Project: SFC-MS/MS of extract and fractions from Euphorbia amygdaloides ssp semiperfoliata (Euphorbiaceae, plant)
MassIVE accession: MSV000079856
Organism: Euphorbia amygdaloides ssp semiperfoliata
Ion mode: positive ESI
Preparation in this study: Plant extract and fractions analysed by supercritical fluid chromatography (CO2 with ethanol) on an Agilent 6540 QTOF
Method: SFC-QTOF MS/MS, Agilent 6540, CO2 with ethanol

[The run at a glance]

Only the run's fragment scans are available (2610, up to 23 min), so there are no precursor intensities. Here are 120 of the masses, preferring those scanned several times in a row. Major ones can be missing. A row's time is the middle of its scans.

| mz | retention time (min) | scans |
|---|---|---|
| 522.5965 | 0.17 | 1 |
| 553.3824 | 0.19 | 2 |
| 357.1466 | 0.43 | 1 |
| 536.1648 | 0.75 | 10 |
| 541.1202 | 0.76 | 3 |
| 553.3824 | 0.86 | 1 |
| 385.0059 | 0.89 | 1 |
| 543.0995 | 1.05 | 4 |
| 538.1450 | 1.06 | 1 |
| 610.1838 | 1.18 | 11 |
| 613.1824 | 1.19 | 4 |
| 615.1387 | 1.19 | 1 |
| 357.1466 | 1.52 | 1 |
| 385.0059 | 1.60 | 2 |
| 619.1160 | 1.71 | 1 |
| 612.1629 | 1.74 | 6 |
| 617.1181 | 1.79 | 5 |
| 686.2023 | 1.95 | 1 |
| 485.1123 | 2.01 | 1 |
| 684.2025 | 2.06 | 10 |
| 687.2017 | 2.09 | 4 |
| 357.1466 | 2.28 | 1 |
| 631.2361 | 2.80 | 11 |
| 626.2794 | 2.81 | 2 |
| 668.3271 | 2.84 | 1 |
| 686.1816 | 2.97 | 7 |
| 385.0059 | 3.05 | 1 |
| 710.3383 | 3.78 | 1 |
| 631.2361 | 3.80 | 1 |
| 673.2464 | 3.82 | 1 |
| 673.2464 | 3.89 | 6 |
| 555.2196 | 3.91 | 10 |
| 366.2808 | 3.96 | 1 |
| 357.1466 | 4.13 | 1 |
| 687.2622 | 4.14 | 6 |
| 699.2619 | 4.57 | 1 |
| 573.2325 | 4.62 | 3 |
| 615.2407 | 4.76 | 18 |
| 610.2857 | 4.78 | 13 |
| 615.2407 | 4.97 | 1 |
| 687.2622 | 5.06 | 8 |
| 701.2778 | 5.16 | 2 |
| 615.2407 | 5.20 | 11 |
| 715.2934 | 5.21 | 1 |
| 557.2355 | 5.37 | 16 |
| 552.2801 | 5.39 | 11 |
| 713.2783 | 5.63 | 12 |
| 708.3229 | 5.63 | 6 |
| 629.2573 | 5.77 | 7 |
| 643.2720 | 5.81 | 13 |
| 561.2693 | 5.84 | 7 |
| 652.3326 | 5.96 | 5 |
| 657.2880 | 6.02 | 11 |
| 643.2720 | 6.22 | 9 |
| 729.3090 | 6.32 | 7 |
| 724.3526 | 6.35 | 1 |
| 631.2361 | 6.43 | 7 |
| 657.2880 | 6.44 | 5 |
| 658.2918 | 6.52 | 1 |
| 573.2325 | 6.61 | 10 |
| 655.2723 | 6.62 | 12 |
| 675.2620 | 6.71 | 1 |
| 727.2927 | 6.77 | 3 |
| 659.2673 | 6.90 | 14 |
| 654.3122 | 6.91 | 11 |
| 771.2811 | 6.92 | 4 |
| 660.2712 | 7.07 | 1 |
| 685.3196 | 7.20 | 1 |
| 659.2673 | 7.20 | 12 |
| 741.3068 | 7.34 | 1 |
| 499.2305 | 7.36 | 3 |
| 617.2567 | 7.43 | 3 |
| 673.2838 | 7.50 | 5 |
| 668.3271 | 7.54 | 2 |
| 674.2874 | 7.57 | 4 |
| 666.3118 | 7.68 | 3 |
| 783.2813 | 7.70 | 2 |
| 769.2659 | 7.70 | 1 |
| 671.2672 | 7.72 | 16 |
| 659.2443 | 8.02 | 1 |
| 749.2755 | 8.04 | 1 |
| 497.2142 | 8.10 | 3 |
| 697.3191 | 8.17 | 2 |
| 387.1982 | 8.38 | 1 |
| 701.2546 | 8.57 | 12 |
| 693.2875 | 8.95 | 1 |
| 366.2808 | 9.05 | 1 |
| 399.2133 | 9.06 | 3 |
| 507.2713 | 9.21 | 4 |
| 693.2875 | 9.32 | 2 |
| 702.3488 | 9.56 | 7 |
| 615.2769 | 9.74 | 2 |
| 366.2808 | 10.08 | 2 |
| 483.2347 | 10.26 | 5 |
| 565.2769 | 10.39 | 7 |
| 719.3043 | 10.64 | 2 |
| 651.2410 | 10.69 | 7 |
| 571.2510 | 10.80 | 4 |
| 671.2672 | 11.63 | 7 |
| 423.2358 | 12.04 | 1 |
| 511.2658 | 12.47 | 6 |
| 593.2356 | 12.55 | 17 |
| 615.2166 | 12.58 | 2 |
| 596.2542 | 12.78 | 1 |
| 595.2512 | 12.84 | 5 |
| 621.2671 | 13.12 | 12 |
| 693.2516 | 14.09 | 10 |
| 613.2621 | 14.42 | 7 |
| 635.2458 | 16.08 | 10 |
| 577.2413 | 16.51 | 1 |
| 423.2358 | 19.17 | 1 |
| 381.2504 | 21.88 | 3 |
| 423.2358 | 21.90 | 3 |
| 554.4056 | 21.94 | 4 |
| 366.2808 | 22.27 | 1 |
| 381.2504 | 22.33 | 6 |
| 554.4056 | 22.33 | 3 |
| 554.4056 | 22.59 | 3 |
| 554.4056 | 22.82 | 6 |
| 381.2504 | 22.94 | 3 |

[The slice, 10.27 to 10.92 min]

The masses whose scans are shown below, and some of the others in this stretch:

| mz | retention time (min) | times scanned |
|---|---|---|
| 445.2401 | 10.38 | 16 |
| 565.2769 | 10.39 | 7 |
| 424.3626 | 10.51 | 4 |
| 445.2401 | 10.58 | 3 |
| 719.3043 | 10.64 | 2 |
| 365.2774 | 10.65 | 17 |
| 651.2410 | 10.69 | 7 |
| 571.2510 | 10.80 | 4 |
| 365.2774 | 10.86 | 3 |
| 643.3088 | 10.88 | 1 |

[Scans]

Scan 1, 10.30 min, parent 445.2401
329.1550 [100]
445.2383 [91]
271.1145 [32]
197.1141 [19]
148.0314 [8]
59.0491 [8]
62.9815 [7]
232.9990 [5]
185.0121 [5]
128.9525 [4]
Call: Ion formula probably C20H38NaO9+.
Peaks:
59.0491 C3H7O+
197.1141 C9H18NaO3+
271.1145 C11H20NaO6+ loss of C9H18O3
329.1550 C14H26NaO7+ loss of C6H12O2
445.2383 C20H38NaO9+ precursor

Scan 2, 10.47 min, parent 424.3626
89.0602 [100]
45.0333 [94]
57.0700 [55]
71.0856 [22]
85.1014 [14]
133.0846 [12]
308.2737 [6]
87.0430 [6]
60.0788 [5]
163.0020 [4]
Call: Laureth-5, CCCCCCCCCCCCOCCOCCOCCOCCOCCO or a close isomer (C22H46O6, [M+NH4]+). Likely class: Organooxygen compounds.
Ranked candidates for C22H46O6 [M+NH4]+:
Laureth-5, CCCCCCCCCCCCOCCOCCOCCOCCOCCO 38%
not listed 62%
Peaks:
45.0333 C2H5O+
57.0700 C4H9+
71.0856 C5H11+
85.1014 C6H13+
87.0430 C4H7O2+

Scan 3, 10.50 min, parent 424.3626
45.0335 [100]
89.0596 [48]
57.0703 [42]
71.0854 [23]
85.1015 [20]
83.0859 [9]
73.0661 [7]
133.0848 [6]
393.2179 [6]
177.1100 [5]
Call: Laureth-5, CCCCCCCCCCCCOCCOCCOCCOCCOCCO or a close isomer (C22H46O6, [M+NH4]+). Likely class: Organooxygen compounds.
Ranked candidates for C22H46O6 [M+NH4]+:
Laureth-5, CCCCCCCCCCCCOCCOCCOCCOCCOCCO 37%
not listed 63%
Peaks:
45.0335 C2H5O+
57.0703 C4H9+
71.0854 C5H11+
73.0661 C4H9O+
83.0859 C6H11+
85.1015 C6H13+

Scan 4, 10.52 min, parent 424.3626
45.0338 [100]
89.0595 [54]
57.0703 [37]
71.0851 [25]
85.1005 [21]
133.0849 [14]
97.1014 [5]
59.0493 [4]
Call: Laureth-5, CCCCCCCCCCCCOCCOCCOCCOCCOCCO or a close isomer (C22H46O6, [M+NH4]+).
Ranked candidates for C22H46O6 [M+NH4]+:
Laureth-5, CCCCCCCCCCCCOCCOCCOCCOCCOCCO 38%
not listed 62%
Peaks:
45.0338 C2H5O+
57.0703 C4H9+
59.0493 C3H7O+
71.0851 C5H11+
85.1005 C6H13+
97.1014 C7H13+

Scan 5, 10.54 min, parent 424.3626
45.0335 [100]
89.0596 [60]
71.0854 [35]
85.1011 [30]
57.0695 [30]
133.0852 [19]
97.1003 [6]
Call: Laureth-5, CCCCCCCCCCCCOCCOCCOCCOCCOCCO or a close isomer (C22H46O6, [M+NH4]+). Likely class: Organooxygen compounds.
Ranked candidates for C22H46O6 [M+NH4]+:
Laureth-5, CCCCCCCCCCCCOCCOCCOCCOCCOCCO 38%
not listed 62%
Peaks:
45.0335 C2H5O+
57.0695 C4H9+
71.0854 C5H11+
85.1011 C6H13+
97.1003 C7H13+

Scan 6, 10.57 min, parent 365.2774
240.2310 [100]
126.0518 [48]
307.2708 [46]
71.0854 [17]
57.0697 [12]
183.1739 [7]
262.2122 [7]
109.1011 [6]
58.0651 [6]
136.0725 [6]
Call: [M+Na]+ of C19H38N2O3; probably Lauramidopropyl betaine, CCCCCCCCCCCC(=O)NCCC[N+](C)(C)CC(=O)[O-] or a near isomer. Likely class: Carboxylic acids and derivatives.
Peaks:
57.0697 C4H9+
58.0651 C3H8N+
71.0854 C5H11+
109.1011 C8H13+
126.0518 C4H9NNaO2+
136.0725 C6H11NNaO+
183.1739 C12H23O+ loss of C7H15N2NaO2
240.2310 C15H30NO+ loss of C4H8NNaO2
262.2122 C15H29NNaO+ loss of C4H9NO2
307.2708 C17H36N2NaO+ loss of C2H2O2

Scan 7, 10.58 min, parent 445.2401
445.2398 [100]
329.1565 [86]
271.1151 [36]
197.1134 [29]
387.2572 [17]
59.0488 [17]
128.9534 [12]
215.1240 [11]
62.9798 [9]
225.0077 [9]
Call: Ion formula probably C20H38NaO9+.
Peaks:
59.0488 C3H7O+
197.1134 C9H18NaO3+
215.1240 C9H20NaO4+
271.1151 C11H20NaO6+ loss of C9H18O3
329.1565 C14H26NaO7+ loss of C6H12O2
445.2398 C20H38NaO9+ precursor

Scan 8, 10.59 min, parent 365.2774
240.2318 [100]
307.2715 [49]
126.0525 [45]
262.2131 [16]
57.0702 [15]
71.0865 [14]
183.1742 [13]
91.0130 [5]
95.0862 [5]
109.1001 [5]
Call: [M+Na]+ of C19H38N2O3; probably Lauramidopropyl betaine, CCCCCCCCCCCC(=O)NCCC[N+](C)(C)CC(=O)[O-] or a near isomer. Likely class: Carboxylic acids and derivatives.
Peaks:
57.0702 C4H9+
71.0865 C5H11+
95.0862 C7H11+
126.0525 C4H9NNaO2+
183.1742 C12H23O+ loss of C7H15N2NaO2
240.2318 C15H30NO+ loss of C4H8NNaO2
262.2131 C15H29NNaO+ loss of C4H9NO2

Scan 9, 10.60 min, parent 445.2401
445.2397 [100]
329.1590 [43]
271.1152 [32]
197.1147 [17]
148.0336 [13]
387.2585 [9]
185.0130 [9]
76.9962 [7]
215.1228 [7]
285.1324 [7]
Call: Ion formula probably C20H38NaO9+.
Peaks:
197.1147 C9H18NaO3+
271.1152 C11H20NaO6+ loss of C9H18O3
285.1324 C12H22NaO6+ loss of C8H16O3
329.1590 C14H26NaO7+ loss of C6H12O2
445.2397 C20H38NaO9+ precursor

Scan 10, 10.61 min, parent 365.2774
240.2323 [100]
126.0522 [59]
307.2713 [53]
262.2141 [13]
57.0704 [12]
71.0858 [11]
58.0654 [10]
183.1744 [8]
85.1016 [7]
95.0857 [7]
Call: [M+Na]+ of C19H38N2O3; probably Lauramidopropyl betaine, CCCCCCCCCCCC(=O)NCCC[N+](C)(C)CC(=O)[O-] or a near isomer. Likely class: Carboxylic acids and derivatives.
Peaks:
57.0704 C4H9+
58.0654 C3H8N+
71.0858 C5H11+
85.1016 C6H13+
95.0857 C7H11+
126.0522 C4H9NNaO2+
183.1744 C12H23O+ loss of C7H15N2NaO2
240.2323 C15H30NO+ loss of C4H8NNaO2

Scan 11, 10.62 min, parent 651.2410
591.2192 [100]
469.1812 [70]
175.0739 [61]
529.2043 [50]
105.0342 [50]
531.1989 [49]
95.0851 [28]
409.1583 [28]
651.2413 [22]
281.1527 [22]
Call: Likely formula C33H40O12 ([M+Na]+, ion C33H40NaO12+).
Peaks:
95.0851 C7H11+
105.0342 C7H5O+
409.1583 C22H26NaO6+
591.2192 C31H36NaO10+ loss of C2H4O2
651.2413 C33H40NaO12+ precursor

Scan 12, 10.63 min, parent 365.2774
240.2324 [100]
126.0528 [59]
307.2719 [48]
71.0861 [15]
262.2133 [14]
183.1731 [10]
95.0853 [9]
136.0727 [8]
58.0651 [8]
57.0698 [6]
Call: [M+Na]+ of C19H38N2O3; probably Lauramidopropyl betaine, CCCCCCCCCCCC(=O)NCCC[N+](C)(C)CC(=O)[O-] or a near isomer. Likely class: Carboxylic acids and derivatives.
Peaks:
57.0698 C4H9+
58.0651 C3H8N+
71.0861 C5H11+
95.0853 C7H11+
126.0528 C4H9NNaO2+
136.0727 C6H11NNaO+
183.1731 C12H23O+ loss of C7H15N2NaO2
240.2324 C15H30NO+ loss of C4H8NNaO2
262.2133 C15H29NNaO+ loss of C4H9NO2

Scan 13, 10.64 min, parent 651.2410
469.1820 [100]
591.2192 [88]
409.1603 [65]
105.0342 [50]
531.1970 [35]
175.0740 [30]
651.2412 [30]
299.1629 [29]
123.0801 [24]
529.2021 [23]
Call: Likely formula C33H40O12 ([M+Na]+, ion C33H40NaO12+).
Peaks:
105.0342 C7H5O+
123.0801 C8H11O+
409.1603 C22H26NaO6+
591.2192 C31H36NaO10+ loss of C2H4O2
651.2412 C33H40NaO12+ precursor

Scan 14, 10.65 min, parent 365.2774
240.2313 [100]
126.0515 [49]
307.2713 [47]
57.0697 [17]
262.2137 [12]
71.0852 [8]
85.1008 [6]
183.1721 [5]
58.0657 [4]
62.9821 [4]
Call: [M+Na]+ of C19H38N2O3; probably Lauramidopropyl betaine, CCCCCCCCCCCC(=O)NCCC[N+](C)(C)CC(=O)[O-] or a near isomer. Likely class: Carboxylic acids and derivatives.
Peaks:
57.0697 C4H9+
58.0657 C3H8N+
71.0852 C5H11+
85.1008 C6H13+
126.0515 C4H9NNaO2+
240.2313 C15H30NO+ loss of C4H8NNaO2
262.2137 C15H29NNaO+ loss of C4H9NO2

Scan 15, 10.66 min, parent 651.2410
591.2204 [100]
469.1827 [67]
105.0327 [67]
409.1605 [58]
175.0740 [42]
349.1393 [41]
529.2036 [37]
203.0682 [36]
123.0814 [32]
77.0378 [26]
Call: Likely formula C33H40O12 ([M+Na]+, ion C33H40NaO12+).
Peaks:
77.0378 C6H5+
105.0327 C7H5O+
123.0814 C8H11O+
203.0682 C10H12NaO3+
349.1393 C20H22NaO4+
591.2204 C31H36NaO10+ loss of C2H4O2

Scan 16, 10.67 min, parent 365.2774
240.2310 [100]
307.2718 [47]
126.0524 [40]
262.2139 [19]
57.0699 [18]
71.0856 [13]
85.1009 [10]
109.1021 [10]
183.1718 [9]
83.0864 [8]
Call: [M+Na]+ of C19H38N2O3; probably Lauramidopropyl betaine, CCCCCCCCCCCC(=O)NCCC[N+](C)(C)CC(=O)[O-] or a near isomer. Likely class: Carboxylic acids and derivatives.
Peaks:
57.0699 C4H9+
71.0856 C5H11+
83.0864 C6H11+
85.1009 C6H13+
109.1021 C8H13+
126.0524 C4H9NNaO2+
240.2310 C15H30NO+ loss of C4H8NNaO2

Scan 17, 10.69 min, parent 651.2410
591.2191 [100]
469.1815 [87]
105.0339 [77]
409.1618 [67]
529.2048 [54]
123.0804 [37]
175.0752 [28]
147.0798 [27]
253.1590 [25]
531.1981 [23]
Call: Likely formula C33H40O12 ([M+Na]+, ion C33H40NaO12+).
Peaks:
105.0339 C7H5O+
123.0804 C8H11O+
147.0798 C10H11O+
175.0752 C11H11O2+
253.1590 C18H21O+
591.2191 C31H36NaO10+ loss of C2H4O2

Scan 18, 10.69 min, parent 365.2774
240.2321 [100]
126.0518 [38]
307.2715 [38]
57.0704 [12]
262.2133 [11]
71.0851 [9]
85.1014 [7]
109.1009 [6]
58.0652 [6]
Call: [M+Na]+ of C19H38N2O3; probably Lauramidopropyl betaine, CCCCCCCCCCCC(=O)NCCC[N+](C)(C)CC(=O)[O-] or a near isomer. Likely class: Carboxylic acids and derivatives.
Peaks:
57.0704 C4H9+
58.0652 C3H8N+
71.0851 C5H11+
85.1014 C6H13+
109.1009 C8H13+
126.0518 C4H9NNaO2+
240.2321 C15H30NO+ loss of C4H8NNaO2
262.2133 C15H29NNaO+ loss of C4H9NO2

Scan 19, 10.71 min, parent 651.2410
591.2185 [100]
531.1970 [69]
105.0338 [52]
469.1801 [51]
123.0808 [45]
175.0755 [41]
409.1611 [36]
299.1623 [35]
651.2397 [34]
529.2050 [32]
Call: Likely formula C33H40O12 ([M+Na]+, ion C33H40NaO12+).
Peaks:
105.0338 C7H5O+
123.0808 C8H11O+
175.0755 C11H11O2+
591.2185 C31H36NaO10+ loss of C2H4O2
651.2397 C33H40NaO12+ precursor

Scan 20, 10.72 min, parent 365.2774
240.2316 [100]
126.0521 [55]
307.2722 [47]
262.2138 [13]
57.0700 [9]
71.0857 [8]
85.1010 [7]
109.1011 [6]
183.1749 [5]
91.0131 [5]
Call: [M+Na]+ of C19H38N2O3; probably Lauramidopropyl betaine, CCCCCCCCCCCC(=O)NCCC[N+](C)(C)CC(=O)[O-] or a near isomer.
Peaks:
57.0700 C4H9+
71.0857 C5H11+
85.1010 C6H13+
109.1011 C8H13+
126.0521 C4H9NNaO2+
183.1749 C12H23O+ loss of C7H15N2NaO2
240.2316 C15H30NO+ loss of C4H8NNaO2
262.2138 C15H29NNaO+ loss of C4H9NO2

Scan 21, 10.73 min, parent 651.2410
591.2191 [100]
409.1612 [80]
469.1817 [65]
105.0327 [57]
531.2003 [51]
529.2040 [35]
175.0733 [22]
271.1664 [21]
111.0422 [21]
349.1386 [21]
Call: Likely formula C33H40O12 ([M+Na]+, ion C33H40NaO12+).
Peaks:
111.0422 C4H8NaO2+
175.0733 C9H12NaO2+
271.1664 C16H24NaO2+
349.1386 C20H22NaO4+
591.2191 C31H36NaO10+ loss of C2H4O2

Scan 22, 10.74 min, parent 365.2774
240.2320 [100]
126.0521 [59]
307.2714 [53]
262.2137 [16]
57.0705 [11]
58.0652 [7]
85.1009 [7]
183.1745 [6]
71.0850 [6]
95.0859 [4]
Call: [M+Na]+ of C19H38N2O3; probably Lauramidopropyl betaine, CCCCCCCCCCCC(=O)NCCC[N+](C)(C)CC(=O)[O-] or a near isomer. Likely class: Carboxylic acids and derivatives.
Peaks:
57.0705 C4H9+
58.0652 C3H8N+
71.0850 C5H11+
85.1009 C6H13+
95.0859 C7H11+
126.0521 C4H9NNaO2+
183.1745 C12H23O+ loss of C7H15N2NaO2
240.2320 C15H30NO+ loss of C4H8NNaO2
262.2137 C15H29NNaO+ loss of C4H9NO2

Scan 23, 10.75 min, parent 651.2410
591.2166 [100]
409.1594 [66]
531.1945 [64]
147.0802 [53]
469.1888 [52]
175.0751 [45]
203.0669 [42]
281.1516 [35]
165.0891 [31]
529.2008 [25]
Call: Ion formula probably C33H40NaO12+.
Peaks:
147.0802 C10H11O+
165.0891 C8H14NaO2+
175.0751 C11H11O2+
203.0669 C10H12NaO3+
409.1594 C22H26NaO6+
469.1888 C26H29O8+ loss of C7H11NaO4
529.2008 C26H34NaO10+ loss of C7H6O2
531.1945 C29H32NaO8+ loss of C4H8O4
591.2166 C31H36NaO10+ loss of C2H4O2

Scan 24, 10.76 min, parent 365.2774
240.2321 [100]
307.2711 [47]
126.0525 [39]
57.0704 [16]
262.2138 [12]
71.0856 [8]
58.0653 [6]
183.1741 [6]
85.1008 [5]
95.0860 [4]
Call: [M+Na]+ of C19H38N2O3; probably Lauramidopropyl betaine, CCCCCCCCCCCC(=O)NCCC[N+](C)(C)CC(=O)[O-] or a near isomer. Likely class: Carboxylic acids and derivatives.
Peaks:
57.0704 C4H9+
58.0653 C3H8N+
71.0856 C5H11+
85.1008 C6H13+
95.0860 C7H11+
126.0525 C4H9NNaO2+
183.1741 C12H23O+ loss of C7H15N2NaO2
240.2321 C15H30NO+ loss of C4H8NNaO2
262.2138 C15H29NNaO+ loss of C4H9NO2
307.2711 C17H36N2NaO+ loss of C2H2O2

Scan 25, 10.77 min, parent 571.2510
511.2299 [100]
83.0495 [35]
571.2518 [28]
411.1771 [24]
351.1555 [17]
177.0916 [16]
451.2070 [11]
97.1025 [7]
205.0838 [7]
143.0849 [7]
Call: Ion formula probably C29H40NaO10+.
Ranked candidates for C29H40O10 [M+Na]+:
CC=C(C)C(=O)OC1C(O)CC2C(C)(C3CC4C=COC4O3)C(C)CC(OC(C)=O)C2(COC(C)=O)C12CO2 13%
CCC(C)C(=O)OC1C(O)CC2C(C)(C3CC4C=COC4O3)C(C)=CC(OC(C)=O)C2(COC(C)=O)C12CO2 5%
not listed 82%
Peaks:
83.0495 C5H7O+
97.1025 C7H13+
143.0849 C11H11+
177.0916 C11H13O2+
205.0838 C10H14NaO3+
351.1555 C20H24NaO4+
451.2070 C25H32NaO6+ loss of C4H8O4
511.2299 C27H36NaO8+ loss of C2H4O2
571.2518 C29H40NaO10+ precursor

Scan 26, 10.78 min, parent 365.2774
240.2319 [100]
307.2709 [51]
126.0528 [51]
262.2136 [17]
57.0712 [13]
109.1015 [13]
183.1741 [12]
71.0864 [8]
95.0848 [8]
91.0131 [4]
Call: [M+Na]+ of C19H38N2O3; probably Lauramidopropyl betaine, CCCCCCCCCCCC(=O)NCCC[N+](C)(C)CC(=O)[O-] or a near isomer. Likely class: Carboxylic acids and derivatives.
Peaks:
57.0712 C4H9+
71.0864 C5H11+
95.0848 C7H11+
109.1015 C8H13+
126.0528 C4H9NNaO2+
183.1741 C12H23O+ loss of C7H15N2NaO2
240.2319 C15H30NO+ loss of C4H8NNaO2
262.2136 C15H29NNaO+ loss of C4H9NO2
307.2709 C17H36N2NaO+ loss of C2H2O2

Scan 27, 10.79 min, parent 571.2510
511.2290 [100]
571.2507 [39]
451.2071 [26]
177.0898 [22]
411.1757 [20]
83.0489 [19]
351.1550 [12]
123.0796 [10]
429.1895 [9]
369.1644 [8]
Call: Ion formula probably C29H40NaO10+.
Ranked candidates for C29H40O10 [M+Na]+:
CC=C(C)C(=O)OC1C(O)CC2C(C)(C3CC4C=COC4O3)C(C)CC(OC(C)=O)C2(COC(C)=O)C12CO2 13%
CCC(C)C(=O)OC1C(O)CC2C(C)(C3CC4C=COC4O3)C(C)=CC(OC(C)=O)C2(COC(C)=O)C12CO2 9%
not listed 78%
Peaks:
83.0489 C5H7O+
351.1550 C20H24NaO4+
369.1644 C20H26NaO5+
411.1757 C22H28NaO6+ loss of C7H12O4
511.2290 C27H36NaO8+ loss of C2H4O2
571.2507 C29H40NaO10+ precursor

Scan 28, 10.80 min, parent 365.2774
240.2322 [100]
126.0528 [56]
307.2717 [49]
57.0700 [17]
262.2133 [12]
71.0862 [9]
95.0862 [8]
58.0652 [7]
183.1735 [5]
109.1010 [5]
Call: [M+Na]+ of C19H38N2O3; probably Lauramidopropyl betaine, CCCCCCCCCCCC(=O)NCCC[N+](C)(C)CC(=O)[O-] or a near isomer. Likely class: Carboxylic acids and derivatives.
Peaks:
57.0700 C4H9+
58.0652 C3H8N+
71.0862 C5H11+
95.0862 C7H11+
109.1010 C8H13+
126.0528 C4H9NNaO2+
183.1735 C12H23O+ loss of C7H15N2NaO2
240.2322 C15H30NO+ loss of C4H8NNaO2
262.2133 C15H29NNaO+ loss of C4H9NO2

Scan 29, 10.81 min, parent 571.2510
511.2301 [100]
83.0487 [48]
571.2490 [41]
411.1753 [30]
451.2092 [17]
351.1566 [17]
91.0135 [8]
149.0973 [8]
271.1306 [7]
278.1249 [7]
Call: Ion formula probably C29H40NaO10+.
Peaks:
83.0487 C5H7O+
149.0973 C10H13O+
411.1753 C22H28NaO6+ loss of C7H12O4
511.2301 C27H36NaO8+ loss of C2H4O2
571.2490 C29H40NaO10+ precursor

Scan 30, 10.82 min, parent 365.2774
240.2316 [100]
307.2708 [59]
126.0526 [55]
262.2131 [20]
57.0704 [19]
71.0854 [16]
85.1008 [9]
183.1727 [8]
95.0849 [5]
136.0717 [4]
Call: [M+Na]+ of C19H38N2O3; probably Lauramidopropyl betaine, CCCCCCCCCCCC(=O)NCCC[N+](C)(C)CC(=O)[O-] or a near isomer. Likely class: Carboxylic acids and derivatives.
Peaks:
57.0704 C4H9+
71.0854 C5H11+
85.1008 C6H13+
95.0849 C7H11+
126.0526 C4H9NNaO2+
183.1727 C12H23O+ loss of C7H15N2NaO2
240.2316 C15H30NO+ loss of C4H8NNaO2
262.2131 C15H29NNaO+ loss of C4H9NO2
307.2708 C17H36N2NaO+ loss of C2H2O2

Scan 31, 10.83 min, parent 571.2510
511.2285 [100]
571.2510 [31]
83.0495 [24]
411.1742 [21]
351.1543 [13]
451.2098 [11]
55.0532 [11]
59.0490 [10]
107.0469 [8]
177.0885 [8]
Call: Ion formula probably C29H40NaO10+.
Ranked candidates for C29H40O10 [M+Na]+:
CC=C(C)C(=O)OC1C(O)CC2C(C)(C3CC4C=COC4O3)C(C)CC(OC(C)=O)C2(COC(C)=O)C12CO2 19%
not listed 81%
Peaks:
55.0532 C4H7+
59.0490 C3H7O+
83.0495 C5H7O+
107.0469 C5H8NaO+
177.0885 C9H14NaO2+
351.1543 C20H24NaO4+
411.1742 C22H28NaO6+ loss of C7H12O4
511.2285 C27H36NaO8+ loss of C2H4O2
571.2510 C29H40NaO10+ precursor

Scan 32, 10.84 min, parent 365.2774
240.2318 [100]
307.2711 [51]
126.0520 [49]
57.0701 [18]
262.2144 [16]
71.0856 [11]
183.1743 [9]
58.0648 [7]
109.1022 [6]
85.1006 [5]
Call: [M+Na]+ of C19H38N2O3; probably Lauramidopropyl betaine, CCCCCCCCCCCC(=O)NCCC[N+](C)(C)CC(=O)[O-] or a near isomer. Likely class: Carboxylic acids and derivatives.
Peaks:
57.0701 C4H9+
58.0648 C3H8N+
71.0856 C5H11+
85.1006 C6H13+
109.1022 C8H13+
126.0520 C4H9NNaO2+
183.1743 C12H23O+ loss of C7H15N2NaO2
240.2318 C15H30NO+ loss of C4H8NNaO2
307.2711 C17H36N2NaO+ loss of C2H2O2

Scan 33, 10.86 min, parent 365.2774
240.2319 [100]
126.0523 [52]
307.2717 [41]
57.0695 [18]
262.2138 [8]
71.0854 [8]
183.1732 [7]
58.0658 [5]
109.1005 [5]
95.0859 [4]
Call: [M+Na]+ of C19H38N2O3; probably Lauramidopropyl betaine, CCCCCCCCCCCC(=O)NCCC[N+](C)(C)CC(=O)[O-] or a near isomer. Likely class: Carboxylic acids and derivatives.
Peaks:
57.0695 C4H9+
58.0658 C3H8N+
71.0854 C5H11+
95.0859 C7H11+
109.1005 C8H13+
126.0523 C4H9NNaO2+
183.1732 C12H23O+ loss of C7H15N2NaO2
240.2319 C15H30NO+ loss of C4H8NNaO2
262.2138 C15H29NNaO+ loss of C4H9NO2

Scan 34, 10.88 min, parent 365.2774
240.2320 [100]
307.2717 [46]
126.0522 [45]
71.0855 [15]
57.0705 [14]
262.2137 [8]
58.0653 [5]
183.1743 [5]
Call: [M+Na]+ of C19H38N2O3; probably Lauramidopropyl betaine, CCCCCCCCCCCC(=O)NCCC[N+](C)(C)CC(=O)[O-] or a near isomer. Likely class: Carboxylic acids and derivatives.
Peaks:
57.0705 C4H9+
58.0653 C3H8N+
71.0855 C5H11+
126.0522 C4H9NNaO2+
183.1743 C12H23O+ loss of C7H15N2NaO2
240.2320 C15H30NO+ loss of C4H8NNaO2
262.2137 C15H29NNaO+ loss of C4H9NO2

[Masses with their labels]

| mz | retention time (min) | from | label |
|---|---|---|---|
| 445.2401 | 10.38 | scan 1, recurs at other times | tentatively C20H38NaO9+ (perhaps background, or a peak's tail) |
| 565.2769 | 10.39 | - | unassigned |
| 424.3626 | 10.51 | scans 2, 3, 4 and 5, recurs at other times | Laureth-5 or an isomer, C22H46O6 [M+NH4]+, usually a lab contaminant (perhaps background, or a peak's tail) |
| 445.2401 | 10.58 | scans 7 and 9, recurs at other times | tentatively C20H38NaO9+ (perhaps background, or a peak's tail) |
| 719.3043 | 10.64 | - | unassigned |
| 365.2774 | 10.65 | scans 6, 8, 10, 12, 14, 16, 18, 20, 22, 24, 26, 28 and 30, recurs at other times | likely Lauramidopropyl betaine or an isomer, C19H38N2O3 [M+Na]+, usually a lab contaminant (perhaps background, or a peak's tail) |
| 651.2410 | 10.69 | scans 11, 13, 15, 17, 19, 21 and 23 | probably C33H40O12 [M+Na]+ |
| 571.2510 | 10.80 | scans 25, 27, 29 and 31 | tentatively C29H40NaO10+ |
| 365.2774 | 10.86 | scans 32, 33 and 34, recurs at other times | likely Lauramidopropyl betaine or an isomer, C19H38N2O3 [M+Na]+, usually a lab contaminant (perhaps background, or a peak's tail) |
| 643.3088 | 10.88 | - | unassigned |